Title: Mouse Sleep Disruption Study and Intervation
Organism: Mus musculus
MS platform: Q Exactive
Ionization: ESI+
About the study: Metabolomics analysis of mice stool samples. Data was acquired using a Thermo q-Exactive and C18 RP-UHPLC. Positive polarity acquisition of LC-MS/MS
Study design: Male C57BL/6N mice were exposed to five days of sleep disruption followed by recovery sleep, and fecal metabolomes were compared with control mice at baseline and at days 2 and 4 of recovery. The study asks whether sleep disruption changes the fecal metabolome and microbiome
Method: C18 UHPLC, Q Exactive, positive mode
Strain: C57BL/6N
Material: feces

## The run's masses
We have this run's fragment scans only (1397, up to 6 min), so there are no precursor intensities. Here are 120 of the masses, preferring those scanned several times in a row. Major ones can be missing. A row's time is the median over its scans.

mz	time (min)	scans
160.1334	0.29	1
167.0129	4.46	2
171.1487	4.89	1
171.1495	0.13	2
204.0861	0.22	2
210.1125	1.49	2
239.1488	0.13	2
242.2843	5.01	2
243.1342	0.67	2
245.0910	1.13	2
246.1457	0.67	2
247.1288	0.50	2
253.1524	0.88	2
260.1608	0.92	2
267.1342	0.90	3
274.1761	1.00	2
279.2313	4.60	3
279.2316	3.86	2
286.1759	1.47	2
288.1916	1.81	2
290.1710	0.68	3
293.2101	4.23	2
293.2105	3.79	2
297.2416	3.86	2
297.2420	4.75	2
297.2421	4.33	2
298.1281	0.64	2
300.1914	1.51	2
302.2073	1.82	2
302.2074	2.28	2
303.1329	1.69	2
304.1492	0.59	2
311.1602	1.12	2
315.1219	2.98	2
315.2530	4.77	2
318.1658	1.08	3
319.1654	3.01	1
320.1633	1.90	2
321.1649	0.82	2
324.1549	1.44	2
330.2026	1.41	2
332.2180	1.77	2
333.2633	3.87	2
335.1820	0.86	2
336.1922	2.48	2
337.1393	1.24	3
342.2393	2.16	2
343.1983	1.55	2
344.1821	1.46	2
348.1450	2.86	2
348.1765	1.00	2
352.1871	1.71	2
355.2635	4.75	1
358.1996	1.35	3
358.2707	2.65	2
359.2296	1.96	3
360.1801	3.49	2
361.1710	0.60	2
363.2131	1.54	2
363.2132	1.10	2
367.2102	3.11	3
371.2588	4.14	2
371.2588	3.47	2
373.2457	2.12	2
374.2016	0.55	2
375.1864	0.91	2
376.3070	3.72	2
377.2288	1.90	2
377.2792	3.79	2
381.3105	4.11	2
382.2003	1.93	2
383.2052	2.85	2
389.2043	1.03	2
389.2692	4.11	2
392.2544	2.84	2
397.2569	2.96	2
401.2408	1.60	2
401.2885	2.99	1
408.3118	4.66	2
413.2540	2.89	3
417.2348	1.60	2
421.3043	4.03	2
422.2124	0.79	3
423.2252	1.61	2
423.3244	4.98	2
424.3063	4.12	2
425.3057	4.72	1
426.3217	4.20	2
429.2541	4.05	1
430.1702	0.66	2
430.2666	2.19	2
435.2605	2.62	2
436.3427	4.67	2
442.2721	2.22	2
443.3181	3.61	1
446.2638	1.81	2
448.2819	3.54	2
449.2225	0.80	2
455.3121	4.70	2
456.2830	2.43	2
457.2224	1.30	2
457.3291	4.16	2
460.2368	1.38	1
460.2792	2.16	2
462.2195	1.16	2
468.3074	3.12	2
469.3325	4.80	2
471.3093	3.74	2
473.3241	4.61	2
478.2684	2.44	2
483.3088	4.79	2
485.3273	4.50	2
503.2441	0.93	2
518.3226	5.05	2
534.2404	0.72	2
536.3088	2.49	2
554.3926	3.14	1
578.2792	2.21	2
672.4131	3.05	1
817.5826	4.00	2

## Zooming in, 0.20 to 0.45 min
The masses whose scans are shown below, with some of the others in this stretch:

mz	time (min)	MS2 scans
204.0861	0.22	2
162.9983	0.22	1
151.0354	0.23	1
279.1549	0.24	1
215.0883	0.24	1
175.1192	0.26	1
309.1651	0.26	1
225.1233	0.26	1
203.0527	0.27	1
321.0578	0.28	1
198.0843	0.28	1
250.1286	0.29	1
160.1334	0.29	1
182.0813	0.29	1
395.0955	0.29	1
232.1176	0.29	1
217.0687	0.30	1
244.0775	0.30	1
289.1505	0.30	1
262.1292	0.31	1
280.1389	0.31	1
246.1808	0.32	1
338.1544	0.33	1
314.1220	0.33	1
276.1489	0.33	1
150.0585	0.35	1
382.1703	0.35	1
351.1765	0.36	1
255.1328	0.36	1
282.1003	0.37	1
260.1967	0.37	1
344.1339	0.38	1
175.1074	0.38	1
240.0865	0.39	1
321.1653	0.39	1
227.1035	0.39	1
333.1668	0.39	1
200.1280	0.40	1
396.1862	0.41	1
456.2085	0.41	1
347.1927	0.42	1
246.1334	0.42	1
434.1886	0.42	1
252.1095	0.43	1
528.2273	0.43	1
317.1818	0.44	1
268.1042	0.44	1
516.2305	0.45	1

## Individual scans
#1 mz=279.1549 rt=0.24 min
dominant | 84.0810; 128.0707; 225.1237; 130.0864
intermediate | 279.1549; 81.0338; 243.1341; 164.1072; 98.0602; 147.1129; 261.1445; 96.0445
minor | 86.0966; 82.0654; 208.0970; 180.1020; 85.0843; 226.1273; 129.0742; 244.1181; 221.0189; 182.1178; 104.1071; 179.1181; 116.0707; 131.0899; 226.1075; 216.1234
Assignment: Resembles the [M+H]+ spectrum of fructosyl-lysine (NC(CCCCNCC(=O)C(O)C(O)C(O)CO)C(=O)O, m/z 309.1656); the precursor differs by -CH2O. So [M+H]+ of C11H22N2O6. Treat the relationship as a lead only.
Peak formulas, by exact mass: 279.1549: C11H23N2O6+ precursor; 261.1445: C11H21N2O5+ (loss of H2O); 243.1341: C11H19N2O4+ (loss of 2 H2O); 225.1237: C11H17N2O3+ (loss of 3 H2O); 208.0970: C11H14NO3+; 182.1178: C10H16NO2+; 180.1020: C10H14NO2+; 179.1181: C10H15N2O+; 164.1072: C10H14NO+; 147.1129: C6H15N2O2+; 130.0864: C6H12NO2+; 128.0707: C6H10NO2+; 116.0707: C5H10NO2+; 98.0602: C5H8NO+; 96.0445: C5H6NO+; 86.0966: C5H12N+; 84.0810: C5H10N+; 82.0654: C5H8N+; 81.0338: C5H5O+

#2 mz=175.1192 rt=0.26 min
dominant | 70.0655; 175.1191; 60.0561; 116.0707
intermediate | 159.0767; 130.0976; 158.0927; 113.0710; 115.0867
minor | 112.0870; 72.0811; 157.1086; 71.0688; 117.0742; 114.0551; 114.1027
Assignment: Arginine, C6H14N4O2, [M+H]+, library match (level 2). SMILES OC(=O)C(N)CCCNC(=N)N Stereochemistry is not determined. Belongs to Organic acids and derivatives / Carboxylic acids and derivatives.
Peak formulas, by exact mass: 175.1191: C6H15N4O2+ precursor; 158.0927: C6H12N3O2+ (loss of NH3); 157.1086: C6H13N4O+ (loss of H2O); 130.0976: C5H12N3O+ (loss of CH3NO); 116.0707: C5H10NO2+ (loss of CH5N3); 115.0867: C5H11N2O+ (loss of CH4N2O); 114.1027: C5H12N3+ (loss of CH3NO2); 113.0710: C5H9N2O+ (loss of CH6N2O); 112.0870: C5H10N3+ (loss of CH5NO2); 72.0811: C4H10N+; 70.0655: C4H8N+

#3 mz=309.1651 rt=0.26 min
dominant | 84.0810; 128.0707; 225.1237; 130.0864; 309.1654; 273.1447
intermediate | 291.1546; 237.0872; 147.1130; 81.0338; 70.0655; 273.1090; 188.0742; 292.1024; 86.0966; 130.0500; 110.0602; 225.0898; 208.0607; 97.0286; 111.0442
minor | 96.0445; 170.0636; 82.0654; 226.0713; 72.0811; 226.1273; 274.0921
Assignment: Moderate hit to fructosyl-lysine, NC(CCCCNCC(=O)C(O)C(O)C(O)CO)C(=O)O; C12H24N2O7 as [M+H]+. The formula is firmer than the structure. Belongs to Carboxylic acids and derivatives.
Peak formulas, by exact mass: 309.1654: C12H25N2O7+ precursor; 291.1546: C12H23N2O6+ (loss of H2O); 273.1447: C12H21N2O5+ (loss of 2 H2O); 225.1237: C11H17N2O3+; 147.1130: C6H15N2O2+; 130.0864: C6H12NO2+; 128.0707: C6H10NO2+; 111.0442: C6H7O2+; 110.0602: C6H8NO+; 96.0445: C5H6NO+; 86.0966: C5H12N+; 84.0810: C5H10N+; 82.0654: C5H8N+; 81.0338: C5H5O+

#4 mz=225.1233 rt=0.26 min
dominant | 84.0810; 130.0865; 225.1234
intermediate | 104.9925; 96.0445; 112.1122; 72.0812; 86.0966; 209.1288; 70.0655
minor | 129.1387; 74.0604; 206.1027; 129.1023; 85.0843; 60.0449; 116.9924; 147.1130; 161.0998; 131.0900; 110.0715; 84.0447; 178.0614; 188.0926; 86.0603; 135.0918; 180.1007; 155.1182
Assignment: The ion is C11H17N2O3+. Class: Carboxylic acids and derivatives.
Peak formulas, by exact mass: 225.1234: C11H17N2O3+ precursor; 130.0865: C6H12NO2+ (loss of C5H5NO); 129.1023: C6H13N2O+ (loss of C5H4O2); 112.1122: C7H14N+; 96.0445: C5H6NO+; 86.0966: C5H12N+; 84.0810: C5H10N+; 74.0604: C3H8NO+; 72.0812: C4H10N+; 70.0655: C4H8N+; 60.0449: C2H6NO+
Ranked candidates: 2-amino-6-(3-hydroxypyridin-1-ium-1-yl)hexanoic acid, NC(CCCC[n+]1cccc(O)c1)C(=O)O as [M]+, p=0.09; NC(CCCCN=Cc1ccco1)C(=O)O as [M+H]+ (in silico), p=0.03; something else, p=0.88

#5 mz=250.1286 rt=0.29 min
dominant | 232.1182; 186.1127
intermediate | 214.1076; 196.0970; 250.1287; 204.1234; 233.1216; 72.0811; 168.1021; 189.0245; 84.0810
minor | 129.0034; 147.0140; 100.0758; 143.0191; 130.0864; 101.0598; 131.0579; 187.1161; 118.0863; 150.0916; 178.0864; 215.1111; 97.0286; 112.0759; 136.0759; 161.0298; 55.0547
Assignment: Ion C10H20NO6+, likely [M+H]+ of C10H19NO6; structure open.
Peak formulas, by exact mass: 250.1287: C10H20NO6+ precursor; 232.1182: C10H18NO5+ (loss of H2O); 214.1076: C10H16NO4+ (loss of 2 H2O); 204.1234: C9H18NO4+ (loss of CH2O2); 196.0970: C10H14NO3+ (loss of 3 H2O); 186.1127: C9H16NO3+ (loss of CH2O2 + H2O); 168.1021: C9H14NO2+; 150.0916: C9H12NO+; 130.0864: C6H12NO2+; 118.0863: C5H12NO2+; 101.0598: C5H9O2+; 100.0758: C5H10NO+; 84.0810: C5H10N+; 72.0811: C4H10N+
Ranked candidates for C10H19NO6 [M+H]+: CC(C)C(NCC1(O)OCC(O)C1O)C(=O)O (in silico), p=0.12; CC(C)C(NCC(=O)C(O)C(O)CO)C(=O)O, p=0.08; something else, p=0.80

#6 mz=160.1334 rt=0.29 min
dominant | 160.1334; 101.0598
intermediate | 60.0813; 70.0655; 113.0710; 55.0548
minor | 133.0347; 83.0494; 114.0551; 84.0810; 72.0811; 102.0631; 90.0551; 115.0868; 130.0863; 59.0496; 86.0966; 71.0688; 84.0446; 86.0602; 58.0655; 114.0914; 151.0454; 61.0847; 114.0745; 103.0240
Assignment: The ion is C8H18NO2+.
Peak formulas, by exact mass: 160.1334: C8H18NO2+ precursor; 101.0598: C5H9O2+ (loss of C3H9N); 90.0551: C3H8NO2+ (loss of C5H10); 84.0810: C5H10N+ (loss of C3H8O2); 83.0494: C5H7O+; 72.0811: C4H10N+ (loss of C4H8O2); 70.0655: C4H8N+ (loss of C4H10O2); 60.0813: C3H10N+; 55.0548: C4H7+

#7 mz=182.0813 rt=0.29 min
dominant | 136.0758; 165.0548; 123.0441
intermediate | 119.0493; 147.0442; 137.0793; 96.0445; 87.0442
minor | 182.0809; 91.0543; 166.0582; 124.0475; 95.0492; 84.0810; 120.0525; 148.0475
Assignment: Level 2: Tyrosine | C9H11NO3 | [M+H]+ | c1(CC(N)C(=O)O)ccc(O)cc1. Compound class: Organic acids and derivatives / Carboxylic acids and derivatives.
Peak formulas, by exact mass: 182.0809: C9H12NO3+ precursor; 165.0548: C9H9O3+ (loss of NH3); 147.0442: C9H7O2+ (loss of H2O + NH3); 136.0758: C8H10NO+ (loss of CH2O2); 123.0441: C7H7O2+ (loss of C2H5NO); 119.0493: C8H7O+ (loss of CH5NO2); 95.0492: C6H7O+ (loss of C3H5NO2); 91.0543: C7H7+ (loss of C2H5NO3)

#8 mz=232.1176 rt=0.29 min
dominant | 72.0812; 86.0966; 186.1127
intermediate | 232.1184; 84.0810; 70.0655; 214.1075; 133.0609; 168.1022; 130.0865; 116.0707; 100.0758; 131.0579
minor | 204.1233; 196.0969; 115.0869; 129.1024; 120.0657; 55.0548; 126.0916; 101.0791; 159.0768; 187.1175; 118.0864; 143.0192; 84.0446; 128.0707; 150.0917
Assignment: Comes out with scan 5, and together they fit one molecule, C10H19NO6, as [M+H]+ there and [M+H-H2O]+ here. So this ion is probably C10H18NO5+.
Peak formulas, by exact mass: 232.1184: C10H18NO5+ precursor; 214.1075: C10H16NO4+ (loss of H2O); 204.1233: C9H18NO4+ (loss of CO); 196.0969: C10H14NO3+ (loss of 2 H2O); 186.1127: C9H16NO3+ (loss of CH2O2); 168.1022: C9H14NO2+ (loss of CH2O2 + H2O); 150.0917: C9H12NO+; 130.0865: C6H12NO2+; 128.0707: C6H10NO2+; 126.0916: C7H12NO+; 118.0864: C5H12NO2+; 116.0707: C5H10NO2+; 100.0758: C5H10NO+; 86.0966: C5H12N+; 84.0810: C5H10N+; 84.0446: C4H6NO+; 72.0812: C4H10N+; 70.0655: C4H8N+; 55.0548: C4H7+

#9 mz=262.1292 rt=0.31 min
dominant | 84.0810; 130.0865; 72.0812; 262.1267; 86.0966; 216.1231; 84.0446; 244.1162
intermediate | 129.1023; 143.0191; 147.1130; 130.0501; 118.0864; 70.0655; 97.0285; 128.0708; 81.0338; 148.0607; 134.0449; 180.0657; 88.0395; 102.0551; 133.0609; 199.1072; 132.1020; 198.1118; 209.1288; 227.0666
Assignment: The ion is C11H20NO6+. Class: Carboxylic acids and derivatives.
Peak formulas, by exact mass: 262.1267: C11H20NO6+ precursor; 216.1231: C10H18NO4+ (loss of CH2O2); 198.1118: C10H16NO3+ (loss of CH2O2 + H2O); 180.0657: C9H10NO3+; 148.0607: C5H10NO4+; 134.0449: C4H8NO4+; 132.1020: C6H14NO2+; 130.0865: C6H12NO2+; 130.0501: C5H8NO3+; 128.0708: C6H10NO2+; 118.0864: C5H12NO2+; 102.0551: C4H8NO2+; 97.0285: C5H5O2+; 88.0395: C3H6NO2+; 86.0966: C5H12N+; 84.0810: C5H10N+; 84.0446: C4H6NO+; 81.0338: C5H5O+; 72.0812: C4H10N+; 70.0655: C4H8N+
Ranked candidates for C11H21NO7 [M+H-H2O]+: CC(C)C(N)C(=O)OCC(=O)C(O)C(O)C(O)CO, p=0.17; CC(C)C(NCC(=O)C(O)C(O)C(O)CO)C(=O)O, p=0.06; CC(C)C(N)C(=O)OCC1(O)OC(CO)C(O)C1O, p=0.03; something else, p=0.74

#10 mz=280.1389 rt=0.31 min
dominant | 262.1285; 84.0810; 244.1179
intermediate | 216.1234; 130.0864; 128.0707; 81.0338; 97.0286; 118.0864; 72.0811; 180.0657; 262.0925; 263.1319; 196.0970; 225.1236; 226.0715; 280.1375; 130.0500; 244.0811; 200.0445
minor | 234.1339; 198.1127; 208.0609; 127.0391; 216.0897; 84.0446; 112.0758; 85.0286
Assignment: Ion C11H22NO7+, likely [M+H]+ of C11H21NO7; structure open. Class: Carboxylic acids and derivatives.
Peak formulas, by exact mass: 280.1375: C11H22NO7+ precursor; 262.1285: C11H20NO6+ (loss of H2O); 244.1179: C11H18NO5+ (loss of 2 H2O); 234.1339: C10H20NO5+ (loss of CH2O2); 216.1234: C10H18NO4+ (loss of CH2O2 + H2O); 198.1127: C10H16NO3+; 196.0970: C10H14NO3+; 180.0657: C9H10NO3+; 130.0864: C6H12NO2+; 130.0500: C5H8NO3+; 128.0707: C6H10NO2+; 127.0391: C6H7O3+; 118.0864: C5H12NO2+; 112.0758: C6H10NO+; 97.0286: C5H5O2+; 85.0286: C4H5O2+; 84.0810: C5H10N+; 84.0446: C4H6NO+; 81.0338: C5H5O+; 72.0811: C4H10N+
Ranked candidates for C11H21NO7 [M+H]+: CC(C)C(NCC(=O)C(O)C(O)C(O)CO)C(=O)O, p=0.14; N-(1-Deoxy-1-fructosyl)valine, CC(C)C(NCC1(O)OC(CO)C(O)C1O)C(=O)O, p=0.11; N-(1-deoxy-fructopyranos-1-yl)-valine betaine, CC(C)C(NCC1(O)OCC(O)C(O)C1O)C(=O)O, p=0.09; something else, p=0.66

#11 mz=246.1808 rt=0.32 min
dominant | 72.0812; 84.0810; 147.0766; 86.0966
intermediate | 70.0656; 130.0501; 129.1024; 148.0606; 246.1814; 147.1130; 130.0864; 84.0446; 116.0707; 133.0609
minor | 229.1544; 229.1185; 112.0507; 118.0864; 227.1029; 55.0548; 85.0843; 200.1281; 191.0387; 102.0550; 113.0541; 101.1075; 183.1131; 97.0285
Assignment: Level 3: related to the [M+H]+ ion of Lysyl-Isoleucine, CCC(C)C(NC(=O)C(N)CCCCN)C(=O)O, with -CH2 (-14.0157 Da). Likely C11H23N3O3, observed as [M+H]+. The link is tentative.
Peak formulas, by exact mass: 246.1814: C11H24N3O3+ precursor; 229.1544: C11H21N2O3+ (loss of NH3); 147.1130: C6H15N2O2+ (loss of C5H9NO); 147.0766: C5H11N2O3+ (loss of C6H13N); 133.0609: C4H9N2O3+; 130.0864: C6H12NO2+; 130.0501: C5H8NO3+; 129.1024: C6H13N2O+; 118.0864: C5H12NO2+; 116.0707: C5H10NO2+; 102.0550: C4H8NO2+; 101.1075: C5H13N2+; 97.0285: C5H5O2+; 86.0966: C5H12N+; 84.0810: C5H10N+; 84.0446: C4H6NO+; 72.0812: C4H10N+; 70.0656: C4H8N+; 55.0548: C4H7+

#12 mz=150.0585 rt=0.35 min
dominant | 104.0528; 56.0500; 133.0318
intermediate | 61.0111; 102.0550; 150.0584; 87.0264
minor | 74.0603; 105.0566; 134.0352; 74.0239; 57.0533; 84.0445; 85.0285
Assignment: C5H11NO2S, seen as [M+H]+. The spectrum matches Methionine, CSCCC(N)C(=O)O (MSI level 2). Belongs to Carboxylic acids and derivatives.
Peak formulas, by exact mass: 150.0584: C5H12NO2S+ precursor; 133.0318: C5H9O2S+ (loss of NH3); 104.0528: C4H10NS+ (loss of CH2O2); 102.0550: C4H8NO2+ (loss of CH4S); 87.0264: C4H7S+ (loss of CH5NO2); 85.0285: C4H5O2+; 84.0445: C4H6NO+; 74.0603: C3H8NO+ (loss of C2H4OS); 74.0239: C2H4NO2+ (loss of C3H8S); 61.0111: C2H5S+ (loss of C3H7NO2); 56.0500: C3H6N+ (loss of C2H6O2S)

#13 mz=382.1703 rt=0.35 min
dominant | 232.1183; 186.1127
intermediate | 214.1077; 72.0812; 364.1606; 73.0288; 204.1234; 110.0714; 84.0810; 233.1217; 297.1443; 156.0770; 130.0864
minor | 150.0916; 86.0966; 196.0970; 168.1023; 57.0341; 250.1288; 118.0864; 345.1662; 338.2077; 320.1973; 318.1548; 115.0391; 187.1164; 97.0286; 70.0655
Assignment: Ion C15H28NO10+, likely [M+H]+ of C15H27NO10; structure open. Class: Carboxylic acids and derivatives.
Peak formulas, by exact mass: 364.1606: C15H26NO9+ (loss of H2O); 318.1548: C14H24NO7+ (loss of CH2O2 + H2O); 250.1288: C10H20NO6+; 232.1183: C10H18NO5+; 214.1077: C10H16NO4+; 204.1234: C9H18NO4+; 196.0970: C10H14NO3+; 186.1127: C9H16NO3+; 168.1023: C9H14NO2+; 150.0916: C9H12NO+; 130.0864: C6H12NO2+; 118.0864: C5H12NO2+; 86.0966: C5H12N+; 84.0810: C5H10N+; 73.0288: C3H5O2+; 72.0812: C4H10N+; 57.0341: C3H5O+

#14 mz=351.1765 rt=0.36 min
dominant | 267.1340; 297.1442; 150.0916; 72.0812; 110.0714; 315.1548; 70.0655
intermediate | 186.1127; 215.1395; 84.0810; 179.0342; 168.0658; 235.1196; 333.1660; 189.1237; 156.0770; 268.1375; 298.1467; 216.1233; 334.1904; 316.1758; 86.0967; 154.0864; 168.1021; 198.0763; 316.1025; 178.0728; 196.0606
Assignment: Ion C14H27N2O8+, likely [M+H]+ of C14H26N2O8; structure open.
Peak formulas, by exact mass: 333.1660: C14H25N2O7+ (loss of H2O); 315.1548: C14H23N2O6+ (loss of 2 H2O); 297.1442: C14H21N2O5+ (loss of 3 H2O); 267.1340: C13H19N2O4+; 235.1196: C13H17NO3+•; 216.1233: C10H18NO4+; 215.1395: C10H19N2O3+; 189.1237: C8H17N2O3+; 186.1127: C9H16NO3+; 179.0342: C9H7O4+; 168.1021: C9H14NO2+; 168.0658: C8H10NO3+; 154.0864: C8H12NO2+; 150.0916: C9H12NO+; 86.0967: C5H12N+; 84.0810: C5H10N+; 72.0812: C4H10N+; 70.0655: C4H8N+

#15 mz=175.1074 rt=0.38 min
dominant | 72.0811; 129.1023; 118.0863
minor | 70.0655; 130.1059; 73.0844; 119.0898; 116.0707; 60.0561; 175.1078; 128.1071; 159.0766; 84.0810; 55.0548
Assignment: Putatively Gly-Val (C7H14N2O3, [M+H]+): CC(C)C(NC(=O)CN)C(=O)O.
Peak formulas, by exact mass: 175.1078: C7H15N2O3+ precursor; 159.0766: C6H11N2O3+ (loss of CH4); 129.1023: C6H13N2O+ (loss of CH2O2); 118.0863: C5H12NO2+ (loss of C2H3NO); 116.0707: C5H10NO2+ (loss of C2H5NO); 84.0810: C5H10N+ (loss of C2H5NO3); 72.0811: C4H10N+ valine immonium; 70.0655: C4H8N+; 55.0548: C4H7+

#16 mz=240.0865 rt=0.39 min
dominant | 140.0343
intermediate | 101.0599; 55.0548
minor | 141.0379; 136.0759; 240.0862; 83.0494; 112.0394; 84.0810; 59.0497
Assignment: Ion C11H14NO5+, likely [M+H]+ of C11H13NO5; structure open. Class: Pyridines and derivatives.
Peak formulas, by exact mass: 240.0862: C11H14NO5+ precursor; 140.0343: C6H6NO3+; 136.0759: C8H10NO+; 112.0394: C5H6NO2+; 101.0599: C5H9O2+; 83.0494: C5H7O+; 55.0548: C4H7+

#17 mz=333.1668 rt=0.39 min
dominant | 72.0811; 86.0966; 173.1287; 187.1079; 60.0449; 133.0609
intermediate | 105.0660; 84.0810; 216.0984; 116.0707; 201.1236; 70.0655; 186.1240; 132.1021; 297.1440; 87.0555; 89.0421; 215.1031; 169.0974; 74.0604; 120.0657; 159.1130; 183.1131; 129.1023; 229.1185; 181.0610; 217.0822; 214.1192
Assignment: Best ion formula, uncertain: C14H25N2O7+. Another ion of the same compound would help confirm this.
Peak formulas, by exact mass: 297.1440: C14H21N2O5+ (loss of 2 H2O); 229.1185: C10H17N2O4+; 217.0822: C8H13N2O5+; 215.1031: C9H15N2O4+; 201.1236: C9H17N2O3+; 187.1079: C8H15N2O3+; 183.1131: C9H15N2O2+; 181.0610: C8H9N2O3+; 173.1287: C8H17N2O2+; 169.0974: C8H13N2O2+; 159.1130: C7H15N2O2+; 133.0609: C4H9N2O3+; 132.1021: C6H14NO2+; 129.1023: C6H13N2O+; 116.0707: C5H10NO2+; 105.0660: C3H9N2O2+; 87.0555: C3H7N2O+; 86.0966: C5H12N+; 84.0810: C5H10N+; 74.0604: C3H8NO+; 72.0811: C4H10N+; 70.0655: C4H8N+; 60.0449: C2H6NO+

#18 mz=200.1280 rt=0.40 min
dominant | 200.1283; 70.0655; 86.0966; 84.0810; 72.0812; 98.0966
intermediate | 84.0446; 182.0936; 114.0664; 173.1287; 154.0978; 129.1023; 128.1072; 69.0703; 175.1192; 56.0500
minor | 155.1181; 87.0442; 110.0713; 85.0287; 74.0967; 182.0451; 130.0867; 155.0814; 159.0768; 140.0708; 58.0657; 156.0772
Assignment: The ion is C10H18NO3+.
Peak formulas, by exact mass: 200.1283: C10H18NO3+ precursor; 182.0936: C10H14O3+•; 140.0708: C7H10NO2+ (loss of C3H8O); 130.0867: C6H12NO2+ (loss of C4H6O); 128.1072: C7H14NO+ (loss of C3H4O2); 98.0966: C6H12N+; 87.0442: C4H7O2+; 86.0966: C5H12N+; 85.0287: C4H5O2+; 84.0810: C5H10N+; 84.0446: C4H6NO+; 74.0967: C4H12N+; 72.0812: C4H10N+; 70.0655: C4H8N+; 69.0703: C5H9+; 58.0657: C3H8N+; 56.0500: C3H6N+

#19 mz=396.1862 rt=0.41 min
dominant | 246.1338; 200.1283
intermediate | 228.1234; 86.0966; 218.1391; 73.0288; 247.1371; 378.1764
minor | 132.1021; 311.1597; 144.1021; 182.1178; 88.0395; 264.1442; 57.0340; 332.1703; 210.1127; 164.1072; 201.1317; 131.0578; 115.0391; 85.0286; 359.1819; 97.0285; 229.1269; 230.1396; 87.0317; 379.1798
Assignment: Best ion formula, uncertain: C16H30NO10+.
Peak formulas, by exact mass: 378.1764: C16H28NO9+ (loss of H2O); 332.1703: C15H26NO7+ (loss of CH2O2 + H2O); 264.1442: C11H22NO6+; 246.1338: C11H20NO5+; 228.1234: C11H18NO4+; 218.1391: C10H20NO4+; 210.1127: C11H16NO3+; 200.1283: C10H18NO3+; 182.1178: C10H16NO2+; 164.1072: C10H14NO+; 144.1021: C7H14NO2+; 132.1021: C6H14NO2+; 115.0391: C5H7O3+; 88.0395: C3H6NO2+; 86.0966: C5H12N+; 73.0288: C3H5O2+; 57.0340: C3H5O+

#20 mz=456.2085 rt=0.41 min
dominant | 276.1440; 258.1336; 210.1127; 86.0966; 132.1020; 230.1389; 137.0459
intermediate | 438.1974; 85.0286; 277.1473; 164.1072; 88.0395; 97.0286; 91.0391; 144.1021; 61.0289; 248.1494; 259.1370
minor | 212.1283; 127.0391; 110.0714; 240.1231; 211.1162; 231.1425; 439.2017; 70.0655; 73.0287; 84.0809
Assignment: Ion C18H34NO12+, likely [M+H]+ of C18H33NO12; structure open.
Peak formulas, by exact mass: 438.1974: C18H32NO11+ (loss of H2O); 276.1440: C12H22NO6+; 258.1336: C12H20NO5+; 248.1494: C11H22NO5+; 240.1231: C12H18NO4+; 230.1389: C11H20NO4+; 212.1283: C11H18NO3+; 210.1127: C11H16NO3+; 164.1072: C10H14NO+; 144.1021: C7H14NO2+; 132.1020: C6H14NO2+; 127.0391: C6H7O3+; 97.0286: C5H5O2+; 91.0391: C3H7O3+; 88.0395: C3H6NO2+; 86.0966: C5H12N+; 85.0286: C4H5O2+; 84.0809: C5H10N+; 73.0287: C3H5O2+; 70.0655: C4H8N+; 61.0289: C2H5O2+
Ranked candidates for C18H33NO12 [M+H]+: CC(C)CC(NCC1(O)OC(CO)C(OC2OC(CO)C(O)C(O)C2O)C1O)C(=O)O, p=0.10; CC(C)CC(NCC1(O)OCC(O)C(OC2OC(CO)C(O)C(O)C2O)C1O)C(=O)O, p=0.08; something else, p=0.82

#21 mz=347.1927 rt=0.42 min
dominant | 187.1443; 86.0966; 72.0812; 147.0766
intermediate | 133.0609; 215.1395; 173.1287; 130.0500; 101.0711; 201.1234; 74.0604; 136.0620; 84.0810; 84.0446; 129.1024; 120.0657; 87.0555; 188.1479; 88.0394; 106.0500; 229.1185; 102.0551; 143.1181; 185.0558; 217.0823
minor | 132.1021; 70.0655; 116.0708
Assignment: Ion C14H27N4O6+, likely [M+H]+ of C14H26N4O6; structure open.
Peak formulas, by exact mass: 229.1185: C10H17N2O4+; 217.0823: C8H13N2O5+; 215.1395: C10H19N2O3+; 201.1234: C9H17N2O3+; 187.1443: C9H19N2O2+; 185.0558: C7H9N2O4+; 173.1287: C8H17N2O2+; 147.0766: C5H11N2O3+; 143.1181: C7H15N2O+; 133.0609: C4H9N2O3+; 132.1021: C6H14NO2+; 130.0500: C5H8NO3+; 129.1024: C6H13N2O+; 116.0708: C5H10NO2+; 106.0500: C3H8NO3+; 102.0551: C4H8NO2+; 101.0711: C4H9N2O+; 88.0394: C3H6NO2+; 87.0555: C3H7N2O+; 86.0966: C5H12N+; 84.0810: C5H10N+; 84.0446: C4H6NO+; 74.0604: C3H8NO+; 72.0812: C4H10N+; 70.0655: C4H8N+

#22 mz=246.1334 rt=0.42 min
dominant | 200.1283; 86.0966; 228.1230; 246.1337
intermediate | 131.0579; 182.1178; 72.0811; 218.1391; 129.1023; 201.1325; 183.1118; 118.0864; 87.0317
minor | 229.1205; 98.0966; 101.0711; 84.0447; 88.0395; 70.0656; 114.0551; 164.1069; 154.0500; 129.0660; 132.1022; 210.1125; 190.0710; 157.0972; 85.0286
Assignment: The ion is C11H20NO5+. Class: Carboxylic acids and derivatives.
Peak formulas, by exact mass: 246.1337: C11H20NO5+ precursor; 228.1230: C11H18NO4+ (loss of H2O); 218.1391: C10H20NO4+ (loss of CO); 200.1283: C10H18NO3+ (loss of CH2O2); 182.1178: C10H16NO2+ (loss of CH2O2 + H2O); 118.0864: C5H12NO2+; 114.0551: C5H8NO2+; 98.0966: C6H12N+; 88.0395: C3H6NO2+; 86.0966: C5H12N+; 84.0447: C4H6NO+; 72.0811: C4H10N+; 70.0656: C4H8N+

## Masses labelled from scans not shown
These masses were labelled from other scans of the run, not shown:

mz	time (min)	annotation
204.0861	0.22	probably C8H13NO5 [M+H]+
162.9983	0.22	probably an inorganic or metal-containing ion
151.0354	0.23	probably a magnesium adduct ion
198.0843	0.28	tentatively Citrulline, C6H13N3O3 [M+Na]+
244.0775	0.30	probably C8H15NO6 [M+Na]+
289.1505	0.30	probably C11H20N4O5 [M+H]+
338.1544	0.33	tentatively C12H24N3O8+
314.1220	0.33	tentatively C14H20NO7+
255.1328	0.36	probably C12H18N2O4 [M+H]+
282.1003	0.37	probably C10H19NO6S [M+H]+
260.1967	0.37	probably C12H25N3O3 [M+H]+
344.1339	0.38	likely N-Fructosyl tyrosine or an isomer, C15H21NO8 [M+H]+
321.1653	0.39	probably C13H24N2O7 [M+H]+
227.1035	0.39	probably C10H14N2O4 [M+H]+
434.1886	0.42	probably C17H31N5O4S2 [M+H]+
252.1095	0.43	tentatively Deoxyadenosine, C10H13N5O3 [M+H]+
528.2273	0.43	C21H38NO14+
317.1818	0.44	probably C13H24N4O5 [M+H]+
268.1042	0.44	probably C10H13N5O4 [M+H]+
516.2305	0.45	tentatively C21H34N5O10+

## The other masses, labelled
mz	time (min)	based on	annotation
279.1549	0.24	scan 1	probably C11H22N2O6 [M+H]+
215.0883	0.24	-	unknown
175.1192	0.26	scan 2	putatively Arginine, C6H14N4O2 [M+H]+
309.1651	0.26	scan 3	tentatively fructosyl-lysine or an isomer, C12H24N2O7 [M+H]+
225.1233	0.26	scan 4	C11H17N2O3+
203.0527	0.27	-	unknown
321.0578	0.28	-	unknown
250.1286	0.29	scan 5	probably C10H19NO6 [M+H]+
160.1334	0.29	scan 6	C8H18NO2+
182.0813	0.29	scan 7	putatively Tyrosine, C9H11NO3 [M+H]+
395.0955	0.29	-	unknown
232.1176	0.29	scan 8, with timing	probably [M+H-H2O]+ of the molecule that gives 250.1286 (C10H19NO6)
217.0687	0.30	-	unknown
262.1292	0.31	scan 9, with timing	probably [M+H-H2O]+ of the molecule that gives 280.1389 (C11H21NO7)
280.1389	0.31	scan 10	probably C11H21NO7 [M+H]+
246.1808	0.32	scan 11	probably C11H23N3O3 [M+H]+
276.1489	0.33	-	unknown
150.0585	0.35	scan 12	putatively Methionine, C5H11NO2S [M+H]+
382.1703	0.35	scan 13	probably C15H27NO10 [M+H]+
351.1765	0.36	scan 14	probably C14H26N2O8 [M+H]+
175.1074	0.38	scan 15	putatively Gly-Val, C7H14N2O3 [M+H]+
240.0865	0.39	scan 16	probably C11H13NO5 [M+H]+
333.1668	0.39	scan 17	tentatively C14H25N2O7+
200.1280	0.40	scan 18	C10H18NO3+
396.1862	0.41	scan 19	tentatively C16H30NO10+
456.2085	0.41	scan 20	probably C18H33NO12 [M+H]+
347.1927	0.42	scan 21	probably C14H26N4O6 [M+H]+
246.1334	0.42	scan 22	C11H20NO5+

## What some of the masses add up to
- At 0.29 min, 2 masses probably come from one molecule, C10H19NO6: 250.1286 [M+H]+ and 232.1176 [M+H-H2O]+.
- At 0.31 min, 2 masses probably come from one molecule, C11H21NO7: 280.1389 [M+H]+ and 262.1292 [M+H-H2O]+.